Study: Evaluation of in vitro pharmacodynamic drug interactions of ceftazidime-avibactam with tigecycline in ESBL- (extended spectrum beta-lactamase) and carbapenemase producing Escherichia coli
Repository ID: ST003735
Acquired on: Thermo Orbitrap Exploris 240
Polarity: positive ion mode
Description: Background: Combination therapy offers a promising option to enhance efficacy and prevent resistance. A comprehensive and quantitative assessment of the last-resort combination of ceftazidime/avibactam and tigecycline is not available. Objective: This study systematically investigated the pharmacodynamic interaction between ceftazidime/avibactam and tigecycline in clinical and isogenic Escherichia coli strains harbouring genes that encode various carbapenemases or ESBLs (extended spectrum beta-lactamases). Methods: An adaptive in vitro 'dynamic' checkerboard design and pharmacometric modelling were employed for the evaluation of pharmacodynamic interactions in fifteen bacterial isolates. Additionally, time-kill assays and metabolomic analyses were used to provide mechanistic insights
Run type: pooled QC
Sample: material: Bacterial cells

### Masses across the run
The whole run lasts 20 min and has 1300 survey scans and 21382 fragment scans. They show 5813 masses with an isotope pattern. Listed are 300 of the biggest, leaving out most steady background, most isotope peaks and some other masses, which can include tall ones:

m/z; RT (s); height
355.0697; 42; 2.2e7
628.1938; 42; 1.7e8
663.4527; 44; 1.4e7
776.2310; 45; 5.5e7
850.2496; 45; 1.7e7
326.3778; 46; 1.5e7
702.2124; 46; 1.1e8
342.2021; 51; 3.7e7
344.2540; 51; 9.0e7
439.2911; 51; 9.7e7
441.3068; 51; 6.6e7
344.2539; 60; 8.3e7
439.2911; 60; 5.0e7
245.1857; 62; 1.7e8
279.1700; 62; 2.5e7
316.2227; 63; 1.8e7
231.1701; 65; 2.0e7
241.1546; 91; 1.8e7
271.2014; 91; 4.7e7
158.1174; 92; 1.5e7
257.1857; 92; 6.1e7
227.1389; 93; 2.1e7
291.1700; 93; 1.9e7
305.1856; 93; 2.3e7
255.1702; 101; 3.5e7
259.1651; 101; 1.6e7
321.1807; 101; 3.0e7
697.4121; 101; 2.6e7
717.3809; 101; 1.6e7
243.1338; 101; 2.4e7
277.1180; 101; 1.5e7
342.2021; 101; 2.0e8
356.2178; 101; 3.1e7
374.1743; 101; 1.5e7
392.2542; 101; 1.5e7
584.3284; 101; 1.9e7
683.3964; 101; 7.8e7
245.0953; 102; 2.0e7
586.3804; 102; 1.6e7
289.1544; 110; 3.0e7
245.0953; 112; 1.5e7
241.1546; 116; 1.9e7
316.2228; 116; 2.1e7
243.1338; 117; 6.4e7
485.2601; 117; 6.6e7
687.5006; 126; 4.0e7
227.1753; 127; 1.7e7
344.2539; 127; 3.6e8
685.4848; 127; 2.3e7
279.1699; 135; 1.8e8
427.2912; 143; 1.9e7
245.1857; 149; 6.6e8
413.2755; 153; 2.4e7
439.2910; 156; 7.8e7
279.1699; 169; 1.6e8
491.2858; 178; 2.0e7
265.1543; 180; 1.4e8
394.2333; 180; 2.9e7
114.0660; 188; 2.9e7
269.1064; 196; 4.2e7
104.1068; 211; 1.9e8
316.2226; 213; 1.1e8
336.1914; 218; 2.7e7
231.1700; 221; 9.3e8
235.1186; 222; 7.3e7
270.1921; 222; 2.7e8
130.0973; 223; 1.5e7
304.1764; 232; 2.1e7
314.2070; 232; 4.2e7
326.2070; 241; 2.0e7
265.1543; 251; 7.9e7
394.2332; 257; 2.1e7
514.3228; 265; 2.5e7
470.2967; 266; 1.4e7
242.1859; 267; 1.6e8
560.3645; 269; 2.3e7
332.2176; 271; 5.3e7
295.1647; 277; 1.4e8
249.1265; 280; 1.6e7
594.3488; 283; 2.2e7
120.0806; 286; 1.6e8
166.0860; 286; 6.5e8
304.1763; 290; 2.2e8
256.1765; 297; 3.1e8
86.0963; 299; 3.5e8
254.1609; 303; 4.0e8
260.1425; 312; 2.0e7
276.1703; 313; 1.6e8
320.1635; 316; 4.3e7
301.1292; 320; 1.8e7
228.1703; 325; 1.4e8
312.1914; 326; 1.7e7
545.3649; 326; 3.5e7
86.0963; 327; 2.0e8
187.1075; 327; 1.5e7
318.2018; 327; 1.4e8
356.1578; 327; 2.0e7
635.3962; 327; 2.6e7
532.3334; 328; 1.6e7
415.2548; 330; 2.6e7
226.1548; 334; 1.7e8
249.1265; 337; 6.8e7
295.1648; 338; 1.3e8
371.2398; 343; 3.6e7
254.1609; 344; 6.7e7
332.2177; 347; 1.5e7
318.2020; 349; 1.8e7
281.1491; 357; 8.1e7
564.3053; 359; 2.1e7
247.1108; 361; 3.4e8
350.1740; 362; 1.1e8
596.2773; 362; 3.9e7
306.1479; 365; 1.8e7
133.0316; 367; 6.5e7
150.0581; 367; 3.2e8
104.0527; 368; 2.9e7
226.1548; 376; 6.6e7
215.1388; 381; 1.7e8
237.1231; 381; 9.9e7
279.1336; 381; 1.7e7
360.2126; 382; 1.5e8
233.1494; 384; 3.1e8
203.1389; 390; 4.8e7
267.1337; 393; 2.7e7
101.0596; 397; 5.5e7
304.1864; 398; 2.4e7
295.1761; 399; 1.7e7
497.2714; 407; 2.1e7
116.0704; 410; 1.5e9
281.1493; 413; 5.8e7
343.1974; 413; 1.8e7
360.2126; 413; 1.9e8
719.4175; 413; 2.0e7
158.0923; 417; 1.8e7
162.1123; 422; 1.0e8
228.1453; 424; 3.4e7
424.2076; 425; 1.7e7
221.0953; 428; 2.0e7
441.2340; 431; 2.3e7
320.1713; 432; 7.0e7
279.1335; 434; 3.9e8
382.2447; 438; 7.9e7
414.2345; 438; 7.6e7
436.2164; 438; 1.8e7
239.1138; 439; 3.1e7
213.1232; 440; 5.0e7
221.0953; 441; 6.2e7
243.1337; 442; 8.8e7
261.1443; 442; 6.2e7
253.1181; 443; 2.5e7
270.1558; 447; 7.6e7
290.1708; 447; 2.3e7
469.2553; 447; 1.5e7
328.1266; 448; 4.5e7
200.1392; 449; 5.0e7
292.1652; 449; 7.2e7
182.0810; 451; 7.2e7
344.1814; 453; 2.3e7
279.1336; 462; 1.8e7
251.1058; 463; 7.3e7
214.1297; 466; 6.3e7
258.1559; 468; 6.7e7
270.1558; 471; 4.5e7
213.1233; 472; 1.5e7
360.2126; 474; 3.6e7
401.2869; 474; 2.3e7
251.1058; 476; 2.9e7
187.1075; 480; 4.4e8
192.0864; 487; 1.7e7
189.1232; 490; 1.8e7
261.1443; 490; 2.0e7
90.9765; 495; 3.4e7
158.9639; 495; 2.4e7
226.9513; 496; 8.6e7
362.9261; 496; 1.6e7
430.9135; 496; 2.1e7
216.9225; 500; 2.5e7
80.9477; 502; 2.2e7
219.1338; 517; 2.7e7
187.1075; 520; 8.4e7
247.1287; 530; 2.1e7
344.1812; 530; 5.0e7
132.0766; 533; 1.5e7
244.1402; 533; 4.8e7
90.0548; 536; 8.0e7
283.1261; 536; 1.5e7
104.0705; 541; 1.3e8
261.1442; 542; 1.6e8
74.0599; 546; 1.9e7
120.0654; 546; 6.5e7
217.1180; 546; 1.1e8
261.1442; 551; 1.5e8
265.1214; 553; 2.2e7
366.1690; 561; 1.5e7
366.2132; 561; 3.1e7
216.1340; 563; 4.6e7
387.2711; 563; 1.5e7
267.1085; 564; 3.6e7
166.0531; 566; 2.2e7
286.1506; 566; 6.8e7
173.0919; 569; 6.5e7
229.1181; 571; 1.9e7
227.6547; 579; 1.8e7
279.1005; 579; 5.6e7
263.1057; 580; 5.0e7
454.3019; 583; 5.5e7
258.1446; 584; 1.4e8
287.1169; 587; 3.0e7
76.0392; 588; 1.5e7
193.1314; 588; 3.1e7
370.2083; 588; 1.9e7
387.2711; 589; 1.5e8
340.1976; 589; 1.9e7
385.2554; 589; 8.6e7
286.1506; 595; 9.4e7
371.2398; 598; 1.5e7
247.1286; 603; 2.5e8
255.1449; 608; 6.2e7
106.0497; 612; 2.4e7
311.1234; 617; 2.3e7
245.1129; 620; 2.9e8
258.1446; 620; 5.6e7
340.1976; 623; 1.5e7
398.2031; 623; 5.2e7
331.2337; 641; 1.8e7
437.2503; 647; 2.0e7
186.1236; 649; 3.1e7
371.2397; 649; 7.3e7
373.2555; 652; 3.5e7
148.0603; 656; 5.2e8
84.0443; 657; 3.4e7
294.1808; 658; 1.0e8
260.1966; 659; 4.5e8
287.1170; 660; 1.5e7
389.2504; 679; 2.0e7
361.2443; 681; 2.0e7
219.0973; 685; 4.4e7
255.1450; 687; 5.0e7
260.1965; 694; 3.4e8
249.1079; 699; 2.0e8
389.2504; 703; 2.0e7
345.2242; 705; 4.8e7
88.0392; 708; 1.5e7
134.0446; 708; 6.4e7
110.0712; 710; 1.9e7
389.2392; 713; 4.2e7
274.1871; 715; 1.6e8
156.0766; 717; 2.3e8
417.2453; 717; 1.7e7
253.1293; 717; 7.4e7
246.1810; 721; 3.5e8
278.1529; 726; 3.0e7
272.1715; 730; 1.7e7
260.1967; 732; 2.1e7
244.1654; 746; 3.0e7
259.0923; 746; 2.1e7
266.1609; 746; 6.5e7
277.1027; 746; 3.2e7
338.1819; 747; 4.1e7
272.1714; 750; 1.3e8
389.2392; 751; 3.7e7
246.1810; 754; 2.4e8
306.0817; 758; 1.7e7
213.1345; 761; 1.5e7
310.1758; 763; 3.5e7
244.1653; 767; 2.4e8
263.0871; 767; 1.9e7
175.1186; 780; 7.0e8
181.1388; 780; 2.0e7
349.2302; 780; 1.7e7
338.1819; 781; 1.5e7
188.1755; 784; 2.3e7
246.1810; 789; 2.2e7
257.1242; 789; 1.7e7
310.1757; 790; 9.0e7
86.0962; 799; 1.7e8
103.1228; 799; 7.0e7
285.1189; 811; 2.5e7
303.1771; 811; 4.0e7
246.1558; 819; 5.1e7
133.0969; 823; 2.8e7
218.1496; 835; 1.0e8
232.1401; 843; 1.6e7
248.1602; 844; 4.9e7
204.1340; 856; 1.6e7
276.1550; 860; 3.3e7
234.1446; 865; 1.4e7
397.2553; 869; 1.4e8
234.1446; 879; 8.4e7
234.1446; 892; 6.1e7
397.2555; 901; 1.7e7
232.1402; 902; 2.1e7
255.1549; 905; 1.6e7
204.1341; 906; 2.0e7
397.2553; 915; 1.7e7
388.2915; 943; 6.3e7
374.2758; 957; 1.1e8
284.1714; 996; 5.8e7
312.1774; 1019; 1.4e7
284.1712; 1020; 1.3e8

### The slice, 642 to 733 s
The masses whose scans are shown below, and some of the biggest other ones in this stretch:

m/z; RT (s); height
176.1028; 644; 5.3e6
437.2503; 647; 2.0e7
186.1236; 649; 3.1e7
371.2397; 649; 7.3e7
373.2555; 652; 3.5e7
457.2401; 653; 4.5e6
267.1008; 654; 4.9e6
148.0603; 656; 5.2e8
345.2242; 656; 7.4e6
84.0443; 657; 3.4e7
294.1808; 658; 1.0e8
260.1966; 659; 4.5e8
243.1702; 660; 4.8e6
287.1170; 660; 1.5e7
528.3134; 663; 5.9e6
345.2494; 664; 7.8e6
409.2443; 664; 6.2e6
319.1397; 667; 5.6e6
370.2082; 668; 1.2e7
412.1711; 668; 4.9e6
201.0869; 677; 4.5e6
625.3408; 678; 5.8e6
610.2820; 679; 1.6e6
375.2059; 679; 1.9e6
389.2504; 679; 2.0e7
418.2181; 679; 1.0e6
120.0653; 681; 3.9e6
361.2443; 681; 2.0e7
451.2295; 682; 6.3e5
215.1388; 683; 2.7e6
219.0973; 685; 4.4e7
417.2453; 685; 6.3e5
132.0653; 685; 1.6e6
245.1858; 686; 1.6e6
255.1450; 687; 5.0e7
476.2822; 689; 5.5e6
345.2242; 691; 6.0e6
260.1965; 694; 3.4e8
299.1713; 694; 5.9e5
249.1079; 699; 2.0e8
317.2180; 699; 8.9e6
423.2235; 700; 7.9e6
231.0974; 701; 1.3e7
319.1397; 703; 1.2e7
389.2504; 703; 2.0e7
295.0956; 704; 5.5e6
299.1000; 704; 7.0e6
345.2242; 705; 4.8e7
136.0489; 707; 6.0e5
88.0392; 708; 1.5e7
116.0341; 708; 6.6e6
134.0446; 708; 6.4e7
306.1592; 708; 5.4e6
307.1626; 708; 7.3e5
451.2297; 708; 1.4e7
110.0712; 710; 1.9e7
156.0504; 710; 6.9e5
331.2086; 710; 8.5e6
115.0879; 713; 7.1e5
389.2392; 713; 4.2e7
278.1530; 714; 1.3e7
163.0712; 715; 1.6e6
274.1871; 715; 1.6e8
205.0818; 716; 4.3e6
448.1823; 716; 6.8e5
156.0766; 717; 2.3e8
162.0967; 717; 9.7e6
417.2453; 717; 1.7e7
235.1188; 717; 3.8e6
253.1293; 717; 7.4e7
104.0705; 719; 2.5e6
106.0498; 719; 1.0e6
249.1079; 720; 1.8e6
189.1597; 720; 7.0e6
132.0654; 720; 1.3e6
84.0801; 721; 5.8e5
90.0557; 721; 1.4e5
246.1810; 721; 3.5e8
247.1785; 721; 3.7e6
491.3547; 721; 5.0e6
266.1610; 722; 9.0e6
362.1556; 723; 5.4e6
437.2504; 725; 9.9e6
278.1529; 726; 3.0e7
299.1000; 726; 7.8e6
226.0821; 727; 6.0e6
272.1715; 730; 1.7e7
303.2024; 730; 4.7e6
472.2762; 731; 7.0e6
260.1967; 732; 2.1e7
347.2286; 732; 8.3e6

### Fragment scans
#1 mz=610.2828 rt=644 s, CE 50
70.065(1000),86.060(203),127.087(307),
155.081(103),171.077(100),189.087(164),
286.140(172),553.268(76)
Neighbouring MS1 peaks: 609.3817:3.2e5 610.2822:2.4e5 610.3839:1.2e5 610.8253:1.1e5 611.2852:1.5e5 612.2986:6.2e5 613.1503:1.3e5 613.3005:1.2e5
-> [M+H]+ of C26H39N7O10; a weak lead is NCC(=O)N1CCCC1C(=O)N1CC(O)CC1C(=O)NCC(=O)N1CCCC1C(=O)N1CC(O)CC1C(=O)NCC(=O)O or something close to it. Class: Carboxylic acids and derivatives.
Annotated peaks: 70.065: C4H8N+; 86.060: C4H8NO+; 127.087: C6H11N2O+; 155.081: C7H11N2O2+; 189.087: C7H13N2O4+

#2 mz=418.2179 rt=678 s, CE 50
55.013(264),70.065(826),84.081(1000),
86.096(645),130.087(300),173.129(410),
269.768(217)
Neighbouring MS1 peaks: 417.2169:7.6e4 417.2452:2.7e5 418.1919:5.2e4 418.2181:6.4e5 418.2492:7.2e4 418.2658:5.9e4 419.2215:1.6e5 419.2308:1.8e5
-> Ranked ion formulas (unconfirmed): C18H32N3O8+ 0.74. If right, neutral C18H31N3O8, [M+H]+. Under C18H32N3O8+: assigned ions: 173.129 C8H17N2O2+, 130.087 C6H12NO2+, 86.096 C5H12N+, 84.081 C5H10N+, 70.065 C4H8N+. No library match.

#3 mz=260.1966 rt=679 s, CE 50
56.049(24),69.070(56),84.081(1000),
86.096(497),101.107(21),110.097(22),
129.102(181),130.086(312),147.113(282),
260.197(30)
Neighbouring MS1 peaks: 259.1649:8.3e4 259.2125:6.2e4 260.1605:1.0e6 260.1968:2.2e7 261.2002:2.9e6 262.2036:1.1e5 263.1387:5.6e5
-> [M+H]+ of C12H25N3O3; a weak lead is H-Lys-Leu-OH, CC(C)CC(NC(=O)C(N)CCCCN)C(=O)O or something close to it. Class: Carboxylic acids and derivatives.
Annotated peaks: 69.070: C5H9+; 84.081: C5H10N+; 86.096: C5H12N+; 129.102: C6H13N2O+; 130.086: C6H12NO2+; 147.113: C6H15N2O2+; 260.197: C12H26N3O3+ precursor

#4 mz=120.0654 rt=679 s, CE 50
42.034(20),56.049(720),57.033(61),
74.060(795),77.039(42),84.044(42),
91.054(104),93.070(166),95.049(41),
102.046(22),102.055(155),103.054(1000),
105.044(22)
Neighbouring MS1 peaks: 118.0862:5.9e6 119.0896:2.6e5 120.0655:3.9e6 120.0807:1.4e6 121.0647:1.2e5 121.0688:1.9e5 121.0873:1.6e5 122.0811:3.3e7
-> Composition C4H10NO3+; not identified further. Class: Carboxylic acids and derivatives. Possibly formed in the source.
Annotated peaks: 56.049: C3H6N+; 57.033: C3H5O+; 74.060: C3H8NO+; 84.044: C4H6NO+; 102.055: C4H8NO2+

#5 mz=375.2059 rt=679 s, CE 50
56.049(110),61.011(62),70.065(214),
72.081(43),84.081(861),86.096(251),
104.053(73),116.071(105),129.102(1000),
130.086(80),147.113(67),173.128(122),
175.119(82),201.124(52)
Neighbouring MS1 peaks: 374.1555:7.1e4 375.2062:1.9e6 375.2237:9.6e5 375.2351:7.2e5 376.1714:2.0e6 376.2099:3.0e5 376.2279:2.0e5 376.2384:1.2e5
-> Likely formula C16H30N4O4S ([M+H]+, ion C16H31N4O4S+). Class: Carboxylic acids and derivatives. A better scan would help confirm this.
Chance of each structure for C16H30N4O4S [M+H]+: Met-Lys-Pro, CSCCC(N)C(=O)NC(CCCCN)C(=O)N1CCCC1C(=O)O: 0.39; none of these: 0.61
Annotated peaks: 56.049: C3H6N+; 61.011: C2H5S+; 70.065: C4H8N+; 72.081: C4H10N+; 84.081: C5H10N+; 86.096: C5H12N+; 104.053: C4H10NS+; 116.071: C5H10NO2+; 129.102: C6H13N2O+; 130.086: C6H12NO2+; 147.113: C6H15N2O2+; 173.128: C8H17N2O2+; 175.119: C6H15N4O2+; 201.124: C9H17N2O3+

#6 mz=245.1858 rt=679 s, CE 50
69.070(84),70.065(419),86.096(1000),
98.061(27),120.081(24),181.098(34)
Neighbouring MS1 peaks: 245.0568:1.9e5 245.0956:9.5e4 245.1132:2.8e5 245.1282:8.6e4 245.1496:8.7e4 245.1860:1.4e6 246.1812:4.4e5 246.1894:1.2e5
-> [M+H]+ of C12H24N2O3; a weak lead is H-Leu-Ile-OH, CCC(C)C(NC(=O)C(N)CC(C)C)C(=O)O or something close to it. Class: Carboxylic acids and derivatives.
Annotated peaks: 69.070: C5H9+; 70.065: C4H8N+; 86.096: C5H12N+

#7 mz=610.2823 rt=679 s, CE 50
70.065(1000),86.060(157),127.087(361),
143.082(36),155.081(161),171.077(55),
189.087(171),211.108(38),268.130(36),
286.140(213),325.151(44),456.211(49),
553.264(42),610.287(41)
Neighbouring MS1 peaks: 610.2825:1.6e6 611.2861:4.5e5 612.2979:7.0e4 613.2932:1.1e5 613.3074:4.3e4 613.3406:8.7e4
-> [M+H]+ of C26H39N7O10; a weak lead is NCC(=O)N1CCCC1C(=O)N1CC(O)CC1C(=O)NCC(=O)N1CCCC1C(=O)N1CC(O)CC1C(=O)NCC(=O)O or something close to it. Class: Carboxylic acids and derivatives.
Annotated peaks: 70.065: C4H8N+; 86.060: C4H8NO+; 127.087: C6H11N2O+; 155.081: C7H11N2O2+; 171.077: C7H11N2O3+; 189.087: C7H13N2O4+; 325.151: C14H21N4O5+; 610.287: C26H40N7O10+ precursor

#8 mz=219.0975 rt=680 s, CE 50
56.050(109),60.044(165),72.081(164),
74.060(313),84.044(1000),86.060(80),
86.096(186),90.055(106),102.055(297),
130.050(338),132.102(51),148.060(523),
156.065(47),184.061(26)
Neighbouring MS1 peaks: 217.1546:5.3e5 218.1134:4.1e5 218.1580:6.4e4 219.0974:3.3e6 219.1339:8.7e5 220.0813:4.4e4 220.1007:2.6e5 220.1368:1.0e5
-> [M+H]+ of C8H14N2O5; a weak lead is Alanine glutamate, CC(N)C(=O)NC(CCC(=O)O)C(=O)O or something close to it. Class: Carboxylic acids and derivatives.
Annotated peaks: 56.050: C3H6N+; 60.044: C2H6NO+; 72.081: C4H10N+; 74.060: C3H8NO+; 84.044: C4H6NO+; 86.060: C4H8NO+; 86.096: C5H12N+; 90.055: C3H8NO2+; 102.055: C4H8NO2+; 130.050: C5H8NO3+; 132.102: C6H14NO2+; 148.060: C5H10NO4+; 156.065: C7H10NO3+

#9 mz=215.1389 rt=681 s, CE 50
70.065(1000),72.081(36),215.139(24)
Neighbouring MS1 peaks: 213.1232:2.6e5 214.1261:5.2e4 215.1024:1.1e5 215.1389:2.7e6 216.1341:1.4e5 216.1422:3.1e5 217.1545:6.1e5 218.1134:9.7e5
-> Likely H-Pro-Val-OH, CC(C)C(NC(=O)C1CCCN1)C(=O)O or a close isomer (C10H18N2O3, [M+H]+). Class: Carboxylic acids and derivatives.
Annotated peaks: 70.065: C4H8N+; 215.139: C10H19N2O3+ precursor

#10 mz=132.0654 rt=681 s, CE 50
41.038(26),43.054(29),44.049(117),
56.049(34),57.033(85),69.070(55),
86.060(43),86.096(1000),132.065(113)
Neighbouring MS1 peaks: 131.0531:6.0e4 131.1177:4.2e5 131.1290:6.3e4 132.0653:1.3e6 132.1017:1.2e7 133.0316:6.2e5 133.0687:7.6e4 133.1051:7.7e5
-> Composition C5H10NO3+; not identified further. Some main peaks are unassigned, so the spectrum may be mixed. The spectrum may be mixed.

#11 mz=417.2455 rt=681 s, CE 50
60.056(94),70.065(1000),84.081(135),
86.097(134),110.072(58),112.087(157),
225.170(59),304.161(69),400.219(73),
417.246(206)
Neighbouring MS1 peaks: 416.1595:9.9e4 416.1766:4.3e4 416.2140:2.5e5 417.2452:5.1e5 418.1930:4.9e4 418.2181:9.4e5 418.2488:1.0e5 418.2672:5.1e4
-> [M+H]+ of C17H32N6O6; a weak lead is Arg-Ile-Glu, CCC(C)C(NC(=O)C(N)CCCN=C(N)N)C(=O)NC(CCC(=O)O)C(=O)O or something close to it.
Annotated peaks: 70.065: C4H8N+; 84.081: C5H10N+; 86.097: C5H12N+; 110.072: C5H8N3+; 112.087: C5H10N3+; 225.170: C11H21N4O+; 304.161: C11H22N5O5+; 400.219: C17H30N5O6+; 417.246: C17H33N6O6+ precursor

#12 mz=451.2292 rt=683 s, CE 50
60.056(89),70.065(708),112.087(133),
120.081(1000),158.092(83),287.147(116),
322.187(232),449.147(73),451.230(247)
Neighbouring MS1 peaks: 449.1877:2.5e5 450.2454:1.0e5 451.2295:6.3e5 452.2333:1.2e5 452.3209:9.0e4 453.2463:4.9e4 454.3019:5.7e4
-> [M+H]+ of C20H30N6O6; a weak lead is Arg-Phe-Glu, NC(N)=NCCCC(N)C(=O)NC(Cc1ccccc1)C(=O)NC(CCC(=O)O)C(=O)O or something close to it. Class: Polypeptides.
Chance of each structure for C20H30N6O6 [M+H]+: Arg-Phe-Glu, NC(N)=NCCCC(N)C(=O)NC(Cc1ccccc1)C(=O)NC(CCC(=O)O)C(=O)O: 0.06; Phe-Arg-Glu, NC(N)=NCCCC(NC(=O)C(N)Cc1ccccc1)C(=O)NC(CCC(=O)O)C(=O)O: 0.04; none of these: 0.90
Annotated peaks: 70.065: C4H8N+; 112.087: C5H10N3+; 120.081: C8H10N+; 158.092: C6H12N3O2+; 287.147: C12H21N3O5+•; 322.187: C15H24N5O3+; 451.230: C20H31N6O6+ precursor

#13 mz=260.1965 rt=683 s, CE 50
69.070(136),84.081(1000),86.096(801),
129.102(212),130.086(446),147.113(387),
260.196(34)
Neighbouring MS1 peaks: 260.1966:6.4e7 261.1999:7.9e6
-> [M+H]+ of C12H25N3O3; a weak lead is H-Lys-Leu-OH, CC(C)CC(NC(=O)C(N)CCCCN)C(=O)O or something close to it. Class: Carboxylic acids and derivatives.
Annotated peaks: 69.070: C5H9+; 84.081: C5H10N+; 86.096: C5H12N+; 129.102: C6H13N2O+; 130.086: C6H12NO2+; 147.113: C6H15N2O2+; 260.196: C12H26N3O3+ precursor

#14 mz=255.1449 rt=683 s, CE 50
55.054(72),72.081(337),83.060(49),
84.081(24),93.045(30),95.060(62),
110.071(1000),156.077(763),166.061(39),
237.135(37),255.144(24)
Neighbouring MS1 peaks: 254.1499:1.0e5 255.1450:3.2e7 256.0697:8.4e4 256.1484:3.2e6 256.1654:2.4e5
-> Likely valylhistidine, CC(C)C(N)C(=O)NC(Cc1cnc[nH]1)C(=O)O or a close isomer (C11H18N4O3, [M+H]+). Class: Carboxylic acids and derivatives.
Annotated peaks: 55.054: C4H7+; 72.081: C4H10N+; 83.060: C4H7N2+; 95.060: C5H7N2+; 110.071: C5H8N3+; 156.077: C6H10N3O2+; 255.144: C11H19N4O3+ precursor

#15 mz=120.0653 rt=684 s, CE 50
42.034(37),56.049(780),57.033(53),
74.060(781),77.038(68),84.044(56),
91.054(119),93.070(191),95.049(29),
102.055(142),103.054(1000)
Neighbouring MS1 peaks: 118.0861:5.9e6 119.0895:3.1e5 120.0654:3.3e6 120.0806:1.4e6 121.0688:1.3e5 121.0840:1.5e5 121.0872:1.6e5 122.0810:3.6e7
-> Composition C4H10NO3+; not identified further. Class: Carboxylic acids and derivatives. Possibly formed in the source.
Annotated peaks: 56.049: C3H6N+; 57.033: C3H5O+; 74.060: C3H8NO+; 84.044: C4H6NO+; 102.055: C4H8NO2+

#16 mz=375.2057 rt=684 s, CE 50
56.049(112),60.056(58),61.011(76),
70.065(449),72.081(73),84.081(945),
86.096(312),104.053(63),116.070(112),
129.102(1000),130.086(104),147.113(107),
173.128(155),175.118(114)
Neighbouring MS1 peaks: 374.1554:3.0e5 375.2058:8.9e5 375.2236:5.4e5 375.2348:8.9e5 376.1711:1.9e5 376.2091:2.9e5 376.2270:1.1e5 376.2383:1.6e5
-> Likely formula C16H30N4O4S ([M+H]+, ion C16H31N4O4S+). Class: Carboxylic acids and derivatives. A better scan would help confirm this. The spectrum may be mixed.
Chance of each structure for C16H30N4O4S [M+H]+: Met-Lys-Pro, CSCCC(N)C(=O)NC(CCCCN)C(=O)N1CCCC1C(=O)O: 0.39; none of these: 0.61
Annotated peaks: 56.049: C3H6N+; 61.011: C2H5S+; 70.065: C4H8N+; 72.081: C4H10N+; 84.081: C5H10N+; 86.096: C5H12N+; 104.053: C4H10NS+; 116.070: C5H10NO2+; 129.102: C6H13N2O+; 130.086: C6H12NO2+; 147.113: C6H15N2O2+; 173.128: C8H17N2O2+; 175.118: C6H15N4O2+

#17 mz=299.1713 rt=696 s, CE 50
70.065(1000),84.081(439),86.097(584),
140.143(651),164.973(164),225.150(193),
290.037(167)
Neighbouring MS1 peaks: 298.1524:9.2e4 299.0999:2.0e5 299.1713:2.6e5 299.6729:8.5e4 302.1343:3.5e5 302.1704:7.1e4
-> Ranked ion formulas (unconfirmed): C13H23N4O4+ 0.60. If right, neutral C13H22N4O4, [M+H]+. Under C13H23N4O4+: assigned ions: 140.143 C9H18N+, 86.097 C5H12N+, 84.081 C5H10N+, 70.065 C4H8N+. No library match.

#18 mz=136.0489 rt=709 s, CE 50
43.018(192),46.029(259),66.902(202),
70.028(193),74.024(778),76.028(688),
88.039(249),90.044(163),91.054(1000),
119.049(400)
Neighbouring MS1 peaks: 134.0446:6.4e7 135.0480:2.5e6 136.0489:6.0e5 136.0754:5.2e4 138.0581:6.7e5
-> Mass differences fit CH2O2 to 90.044, C2H4O2 to 76.028. Small ions: 88.039 C3H6NO2+, 74.024 C2H4NO2+, 70.028 C3H4NO+, 43.018 C2H3O+. No confident formula. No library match.

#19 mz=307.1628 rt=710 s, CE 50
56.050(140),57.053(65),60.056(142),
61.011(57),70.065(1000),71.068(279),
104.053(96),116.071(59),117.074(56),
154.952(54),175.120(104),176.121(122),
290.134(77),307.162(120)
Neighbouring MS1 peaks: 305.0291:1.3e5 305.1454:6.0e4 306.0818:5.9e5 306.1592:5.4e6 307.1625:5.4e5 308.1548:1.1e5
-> Likely formula C11H23N5O3S ([M+H]+, ion C11H24N5O3S+). Class: Carboxylic acids and derivatives. What was isolated is the M+1 isotope of that ion.

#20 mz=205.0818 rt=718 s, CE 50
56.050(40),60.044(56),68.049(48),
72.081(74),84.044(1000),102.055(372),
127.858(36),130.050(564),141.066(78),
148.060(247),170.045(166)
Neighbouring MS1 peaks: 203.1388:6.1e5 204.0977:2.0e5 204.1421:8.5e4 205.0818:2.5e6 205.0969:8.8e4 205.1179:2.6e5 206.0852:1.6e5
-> [M+H]+ of C7H12N2O5; a weak lead is glycyl-glutamate, NCC(=O)NC(CCC(=O)O)C(=O)O or something close to it. Class: Carboxylic acids and derivatives.
Annotated peaks: 56.050: C3H6N+; 60.044: C2H6NO+; 68.049: C4H6N+; 72.081: C4H10N+; 84.044: C4H6NO+; 102.055: C4H8NO2+; 130.050: C5H8NO3+; 141.066: C6H9N2O2+; 148.060: C5H10NO4+; 170.045: C7H8NO4+

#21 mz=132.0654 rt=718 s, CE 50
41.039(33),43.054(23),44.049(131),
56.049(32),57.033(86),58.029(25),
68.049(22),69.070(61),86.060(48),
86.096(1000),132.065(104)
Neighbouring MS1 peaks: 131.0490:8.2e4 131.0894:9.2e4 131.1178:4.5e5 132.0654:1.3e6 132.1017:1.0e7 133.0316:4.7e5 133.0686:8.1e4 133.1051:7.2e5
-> Composition C5H10NO3+; not identified further. Some main peaks are unassigned, so the spectrum may be mixed. The spectrum may be mixed.

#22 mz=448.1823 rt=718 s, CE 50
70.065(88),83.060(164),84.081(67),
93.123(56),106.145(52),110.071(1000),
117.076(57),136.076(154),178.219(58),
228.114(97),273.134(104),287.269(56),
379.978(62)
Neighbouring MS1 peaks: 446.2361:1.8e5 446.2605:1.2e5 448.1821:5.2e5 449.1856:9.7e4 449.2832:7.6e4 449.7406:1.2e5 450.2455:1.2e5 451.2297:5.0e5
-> [M+H]+ of C20H25N5O7; a weak lead is NC(Cc1cnc[nH]1)C(=O)NC(Cc1ccc(O)cc1)C(=O)NC(CCC(=O)O)C(=O)O or something close to it. Class: Polypeptides.
Annotated peaks: 70.065: C4H8N+; 83.060: C4H7N2+; 84.081: C5H10N+; 110.071: C5H8N3+; 136.076: C8H10NO+; 228.114: C13H14N3O+

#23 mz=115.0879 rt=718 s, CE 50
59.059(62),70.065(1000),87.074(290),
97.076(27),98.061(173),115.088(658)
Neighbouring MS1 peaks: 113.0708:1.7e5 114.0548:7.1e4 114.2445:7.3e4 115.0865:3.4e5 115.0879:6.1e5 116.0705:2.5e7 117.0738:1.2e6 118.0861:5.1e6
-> Mass differences fit NH3 to 98.061. Small ions: 70.065 C4H8N+. Possible markers: 70.065 (proline immonium). No confident formula. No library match.

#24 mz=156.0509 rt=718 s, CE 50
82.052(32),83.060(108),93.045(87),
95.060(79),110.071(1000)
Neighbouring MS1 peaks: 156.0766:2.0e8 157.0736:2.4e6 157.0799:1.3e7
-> No confident formula. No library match. The spectrum may be mixed.

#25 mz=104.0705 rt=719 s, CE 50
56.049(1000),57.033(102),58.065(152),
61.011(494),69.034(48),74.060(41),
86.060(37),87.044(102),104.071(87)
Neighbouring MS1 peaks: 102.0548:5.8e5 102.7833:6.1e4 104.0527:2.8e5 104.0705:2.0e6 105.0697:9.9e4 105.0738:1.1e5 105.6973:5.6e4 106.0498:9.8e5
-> Likely formula C4H9NO2 ([M+H]+, ion C4H10NO2+).
Chance of each structure for C4H9NO2 [M+H]+: (3-aminooxetan-3-yl)methanol, NC1(CO)COC1: 0.11; none of these: 0.89
Annotated peaks: 56.049: C3H6N+; 57.033: C3H5O+; 58.065: C3H8N+; 69.034: C4H5O+; 74.060: C3H8NO+; 87.044: C4H7O2+; 104.071: C4H10NO2+ precursor

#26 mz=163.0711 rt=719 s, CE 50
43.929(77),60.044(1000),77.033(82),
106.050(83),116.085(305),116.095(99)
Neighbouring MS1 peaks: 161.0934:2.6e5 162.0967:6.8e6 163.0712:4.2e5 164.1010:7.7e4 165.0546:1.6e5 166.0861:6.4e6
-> Likely formula C5H10N2O4 ([M+H]+, ion C5H11N2O4+).
Chance of each structure for C5H10N2O4 [M+H]+: Glycyl-serine, NCC(=O)NC(CO)C(=O)O: 0.06; Serylglycine, NC(CO)C(=O)NCC(=O)O: 0.04; none of these: 0.90
Annotated peaks: 60.044: C2H6NO+; 106.050: C3H8NO3+

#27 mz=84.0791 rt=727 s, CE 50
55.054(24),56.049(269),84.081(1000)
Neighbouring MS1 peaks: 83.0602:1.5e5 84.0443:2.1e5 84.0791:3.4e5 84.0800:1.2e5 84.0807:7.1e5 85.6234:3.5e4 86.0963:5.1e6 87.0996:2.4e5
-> Likely formula C5H9N ([M+H]+, ion C5H10N+).
Chance of each structure for C5H9N [M+H]+: Pentanenitrile, CCCCC#N: 0.11; 2-ethyl-3-methyl-2H-azirine, CCC1N=C1C: 0.05; 2-Methylbutyronitrile, CCC(C)C#N: 0.05; none of these: 0.79
Annotated peaks: 55.054: C4H7+; 56.049: C3H6N+; 84.081: C5H10N+ precursor

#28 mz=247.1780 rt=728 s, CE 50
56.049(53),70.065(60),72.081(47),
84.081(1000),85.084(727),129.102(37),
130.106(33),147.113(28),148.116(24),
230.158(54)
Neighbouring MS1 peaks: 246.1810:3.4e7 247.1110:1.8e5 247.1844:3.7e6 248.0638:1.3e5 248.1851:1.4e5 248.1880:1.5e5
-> Small ions: 84.081 C5H10N+, 70.065 C4H8N+, 56.049 C3H6N+. Possible markers: 84.081 (lysine or pipecolate immonium). No confident formula. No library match. The spectrum may be mixed.

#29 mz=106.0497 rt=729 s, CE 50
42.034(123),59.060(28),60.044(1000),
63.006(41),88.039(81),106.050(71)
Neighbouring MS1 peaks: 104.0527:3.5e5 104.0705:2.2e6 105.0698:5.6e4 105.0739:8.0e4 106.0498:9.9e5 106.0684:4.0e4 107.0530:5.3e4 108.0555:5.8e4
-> [M+H]+ of C3H7NO3, probably SERINE, NC(CO)C(=O)O. Class: Carboxylic acids and derivatives.
Chance of each structure for C3H7NO3 [M+H]+: SERINE, NC(CO)C(=O)O: 0.72; none of these: 0.28
Annotated peaks: 42.034: C2H4N+; 60.044: C2H6NO+; 88.039: C3H6NO2+; 106.050: C3H8NO3+ precursor

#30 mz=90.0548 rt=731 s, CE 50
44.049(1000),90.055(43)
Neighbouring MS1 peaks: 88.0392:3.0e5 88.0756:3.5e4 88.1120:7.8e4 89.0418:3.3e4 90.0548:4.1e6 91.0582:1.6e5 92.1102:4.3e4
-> [M+H]+ of C3H7NO2; best candidate, uncertain: Alanine, CC(N)C(=O)O. Class: Carboxylic acids and derivatives.
Chance of each structure for C3H7NO2 [M+H]+: Alanine, CC(N)C(=O)O: 0.51; Sarcosine, CNCC(=O)O: 0.13; none of these: 0.36
Annotated peaks: 44.049: C2H6N+; 90.055: C3H8NO2+ precursor

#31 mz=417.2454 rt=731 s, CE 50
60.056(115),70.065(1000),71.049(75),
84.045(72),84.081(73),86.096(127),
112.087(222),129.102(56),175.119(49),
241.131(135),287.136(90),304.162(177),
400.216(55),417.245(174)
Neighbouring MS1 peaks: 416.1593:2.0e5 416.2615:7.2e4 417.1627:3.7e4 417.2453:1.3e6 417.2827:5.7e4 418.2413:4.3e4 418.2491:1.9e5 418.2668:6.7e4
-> [M+H]+ of C17H32N6O6; a weak lead is Arg-Glu-Ile, CCC(C)C(NC(=O)C(CCC(=O)O)NC(=O)C(N)CCCN=C(N)N)C(=O)O or something close to it. Class: Polypeptides.
Chance of each structure for C17H32N6O6 [M+H]+: Arg-Glu-Ile, CCC(C)C(NC(=O)C(CCC(=O)O)NC(=O)C(N)CCCN=C(N)N)C(=O)O: 0.18; Arg-Glu-Leu, CC(C)CC(NC(=O)C(CCC(=O)O)NC(=O)C(N)CCCN=C(N)N)C(=O)O: 0.11; none of these: 0.71
Annotated peaks: 70.065: C4H8N+; 71.049: C4H7O+; 84.045: C4H6NO+; 84.081: C5H10N+; 86.096: C5H12N+; 112.087: C5H10N3+; 129.102: C6H13N2O+; 175.119: C6H15N4O2+; 241.131: C12H19NO4+•; 417.245: C17H33N6O6+ precursor

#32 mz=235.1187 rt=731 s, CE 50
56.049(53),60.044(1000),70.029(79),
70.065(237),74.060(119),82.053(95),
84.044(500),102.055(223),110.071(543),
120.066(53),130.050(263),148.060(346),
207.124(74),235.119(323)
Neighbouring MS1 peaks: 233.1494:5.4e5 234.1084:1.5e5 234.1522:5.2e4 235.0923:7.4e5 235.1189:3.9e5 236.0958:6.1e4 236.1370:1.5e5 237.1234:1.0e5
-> [M+H]+ of C11H14N4O2, probably Cyclo(his-pro), O=C1C(Cc2cnc[nH]2)N=C(O)C2CCCN12. Class: Carboxylic acids and derivatives. A better scan would help confirm this. The spectrum may be mixed.
Chance of each structure for C11H14N4O2 [M+H]+: Cyclo(his-pro), O=C1C(Cc2cnc[nH]2)N=C(O)C2CCCN12: 0.86; none of these: 0.14
Annotated peaks: 56.049: C3H6N+; 60.044: C2H6NO+; 70.029: C3H4NO+; 70.065: C4H8N+ pyrrolinium (proline/pyrrolidine immonium); 74.060: C3H8NO+; 84.044: C4H6NO+; 102.055: C4H8NO2+; 110.071: C5H8N3+ histidine immonium; 207.124: C10H15N4O+; 235.119: C11H15N4O2+ precursor

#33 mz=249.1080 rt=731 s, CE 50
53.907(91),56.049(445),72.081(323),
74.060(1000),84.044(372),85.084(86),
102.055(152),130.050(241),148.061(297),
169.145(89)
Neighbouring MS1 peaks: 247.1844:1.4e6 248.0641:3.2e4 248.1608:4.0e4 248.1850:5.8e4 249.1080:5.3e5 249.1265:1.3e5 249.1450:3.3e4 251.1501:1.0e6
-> Likely Thr-Glu, CC(O)C(N)C(=O)NC(CCC(=O)O)C(=O)O or a close isomer (C9H16N2O6, [M+H]+). Class: Carboxylic acids and derivatives.
Annotated peaks: 56.049: C3H6N+; 72.081: C4H10N+; 74.060: C3H8NO+; 84.044: C4H6NO+; 102.055: C4H8NO2+; 130.050: C5H8NO3+; 148.061: C5H10NO4+

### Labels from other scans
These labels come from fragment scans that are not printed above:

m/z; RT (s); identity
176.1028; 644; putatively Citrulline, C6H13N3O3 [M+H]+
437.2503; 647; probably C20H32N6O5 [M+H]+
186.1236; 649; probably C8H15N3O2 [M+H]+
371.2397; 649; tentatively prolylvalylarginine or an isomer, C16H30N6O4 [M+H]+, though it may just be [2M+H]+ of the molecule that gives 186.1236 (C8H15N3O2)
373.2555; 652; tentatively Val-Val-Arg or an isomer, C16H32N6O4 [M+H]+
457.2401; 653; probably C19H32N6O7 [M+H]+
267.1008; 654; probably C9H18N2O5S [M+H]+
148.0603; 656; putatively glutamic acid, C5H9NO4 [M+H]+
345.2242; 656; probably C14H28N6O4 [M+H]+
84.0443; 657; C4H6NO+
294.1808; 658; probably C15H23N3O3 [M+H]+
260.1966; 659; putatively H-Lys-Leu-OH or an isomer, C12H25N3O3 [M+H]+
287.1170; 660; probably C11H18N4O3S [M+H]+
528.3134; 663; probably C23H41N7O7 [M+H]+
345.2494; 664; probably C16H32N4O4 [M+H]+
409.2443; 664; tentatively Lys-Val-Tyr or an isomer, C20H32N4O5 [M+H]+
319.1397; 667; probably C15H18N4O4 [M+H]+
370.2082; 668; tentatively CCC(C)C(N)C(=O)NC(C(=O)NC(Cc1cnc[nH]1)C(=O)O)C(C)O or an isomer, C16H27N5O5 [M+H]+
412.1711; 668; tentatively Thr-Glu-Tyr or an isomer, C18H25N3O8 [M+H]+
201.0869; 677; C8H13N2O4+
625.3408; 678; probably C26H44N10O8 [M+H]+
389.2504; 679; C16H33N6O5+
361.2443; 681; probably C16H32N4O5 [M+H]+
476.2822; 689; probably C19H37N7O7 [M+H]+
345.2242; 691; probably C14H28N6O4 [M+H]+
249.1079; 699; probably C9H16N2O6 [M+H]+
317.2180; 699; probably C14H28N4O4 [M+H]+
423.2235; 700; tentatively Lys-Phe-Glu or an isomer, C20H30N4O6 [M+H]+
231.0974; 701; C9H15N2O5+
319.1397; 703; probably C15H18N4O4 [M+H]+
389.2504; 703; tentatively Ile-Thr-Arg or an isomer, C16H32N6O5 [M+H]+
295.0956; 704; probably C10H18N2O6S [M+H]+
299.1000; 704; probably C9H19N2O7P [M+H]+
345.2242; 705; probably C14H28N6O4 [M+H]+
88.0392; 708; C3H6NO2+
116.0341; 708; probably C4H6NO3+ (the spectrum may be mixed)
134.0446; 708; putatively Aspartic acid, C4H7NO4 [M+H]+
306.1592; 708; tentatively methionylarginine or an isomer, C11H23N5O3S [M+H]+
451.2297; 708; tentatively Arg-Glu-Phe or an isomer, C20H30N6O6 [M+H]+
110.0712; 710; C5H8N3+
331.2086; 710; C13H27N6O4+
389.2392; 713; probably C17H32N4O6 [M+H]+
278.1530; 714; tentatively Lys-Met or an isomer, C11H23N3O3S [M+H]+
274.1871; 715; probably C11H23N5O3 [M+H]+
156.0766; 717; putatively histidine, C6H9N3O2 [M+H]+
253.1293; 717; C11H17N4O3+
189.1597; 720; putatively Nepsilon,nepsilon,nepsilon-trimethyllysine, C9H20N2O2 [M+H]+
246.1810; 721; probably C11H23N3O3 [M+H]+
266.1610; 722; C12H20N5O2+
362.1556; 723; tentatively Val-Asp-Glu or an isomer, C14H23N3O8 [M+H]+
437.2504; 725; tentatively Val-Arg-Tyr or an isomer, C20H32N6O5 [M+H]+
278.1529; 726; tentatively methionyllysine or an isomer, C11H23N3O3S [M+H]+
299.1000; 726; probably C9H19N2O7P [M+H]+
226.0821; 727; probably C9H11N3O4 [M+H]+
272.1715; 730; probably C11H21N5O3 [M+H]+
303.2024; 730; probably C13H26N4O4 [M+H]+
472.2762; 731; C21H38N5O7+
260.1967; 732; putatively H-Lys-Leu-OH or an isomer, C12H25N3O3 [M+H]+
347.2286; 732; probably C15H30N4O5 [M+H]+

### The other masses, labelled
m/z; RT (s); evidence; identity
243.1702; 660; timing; probably [M+H-NH3]+ of the molecule that gives 260.1966 (putatively H-Lys-Leu-OH or an isomer)
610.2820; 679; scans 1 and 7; tentatively NCC(=O)N1CCCC1C(=O)N1CC(O)CC1C(=O)NCC(=O)N1CCCC1C(=O)N1CC(O)CC1C(=O)NCC(=O)O or an isomer, C26H39N7O10 [M+H]+
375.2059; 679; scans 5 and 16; probably C16H30N4O4S [M+H]+
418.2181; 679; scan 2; unassigned
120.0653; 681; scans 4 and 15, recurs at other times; C4H10NO3+ (perhaps background, or a peak's tail)
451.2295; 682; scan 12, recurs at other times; tentatively Arg-Phe-Glu or an isomer, C20H30N6O6 [M+H]+ (perhaps background, or a peak's tail)
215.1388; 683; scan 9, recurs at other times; likely H-Pro-Val-OH or an isomer, C10H18N2O3 [M+H]+ (perhaps background, or a peak's tail)
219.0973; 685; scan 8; tentatively Alanine glutamate or an isomer, C8H14N2O5 [M+H]+
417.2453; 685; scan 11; tentatively Arg-Ile-Glu or an isomer, C17H32N6O6 [M+H]+
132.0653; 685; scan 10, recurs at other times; probably C5H10NO3+ (the spectrum may be mixed) (perhaps background, or a peak's tail)
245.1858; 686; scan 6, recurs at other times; tentatively H-Leu-Ile-OH or an isomer, C12H24N2O3 [M+H]+ (perhaps background, or a peak's tail)
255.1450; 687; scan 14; likely valylhistidine or an isomer, C11H18N4O3 [M+H]+
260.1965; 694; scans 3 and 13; tentatively H-Lys-Leu-OH or an isomer, C12H25N3O3 [M+H]+
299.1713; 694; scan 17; unassigned
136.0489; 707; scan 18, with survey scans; probably an isotope peak of 134.0446
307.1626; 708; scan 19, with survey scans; probably an isotope peak of 306.1592
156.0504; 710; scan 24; unassigned
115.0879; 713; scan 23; unassigned
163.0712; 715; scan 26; probably C5H10N2O4 [M+H]+
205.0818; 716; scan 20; tentatively glycyl-glutamate or an isomer, C7H12N2O5 [M+H]+
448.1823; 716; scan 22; tentatively NC(Cc1cnc[nH]1)C(=O)NC(Cc1ccc(O)cc1)C(=O)NC(CCC(=O)O)C(=O)O or an isomer, C20H25N5O7 [M+H]+
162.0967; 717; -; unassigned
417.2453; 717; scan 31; tentatively Arg-Glu-Ile or an isomer, C17H32N6O6 [M+H]+
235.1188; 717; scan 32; likely Cyclo(his-pro), C11H14N4O2 [M+H]+ (the spectrum may be mixed)
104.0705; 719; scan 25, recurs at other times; probably C4H9NO2 [M+H]+ (perhaps background, or a peak's tail)
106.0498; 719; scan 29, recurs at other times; likely SERINE, C3H7NO3 [M+H]+ (perhaps background, or a peak's tail)
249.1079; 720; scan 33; likely Thr-Glu or an isomer, C9H16N2O6 [M+H]+
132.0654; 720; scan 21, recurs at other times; probably C5H10NO3+ (the spectrum may be mixed) (perhaps background, or a peak's tail)
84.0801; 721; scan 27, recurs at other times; probably C5H9N [M+H]+ (perhaps background, or a peak's tail)
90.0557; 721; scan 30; tentatively Alanine, C3H7NO2 [M+H]+
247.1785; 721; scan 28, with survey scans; probably an isotope peak of 246.1810
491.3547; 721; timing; probably [2M+H]+ of the molecule that gives 246.1810 (C11H23N3O3)

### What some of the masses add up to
- At 659 s, 2 masses probably come from one molecule, putatively H-Lys-Leu-OH or an isomer (C12H25N3O3): 260.1966 [M+H]+ and 243.1702 [M+H-NH3]+.
- At 721 s, 2 masses probably come from one molecule, C11H23N3O3: 246.1810 [M+H]+ and 491.3547 [2M+H]+.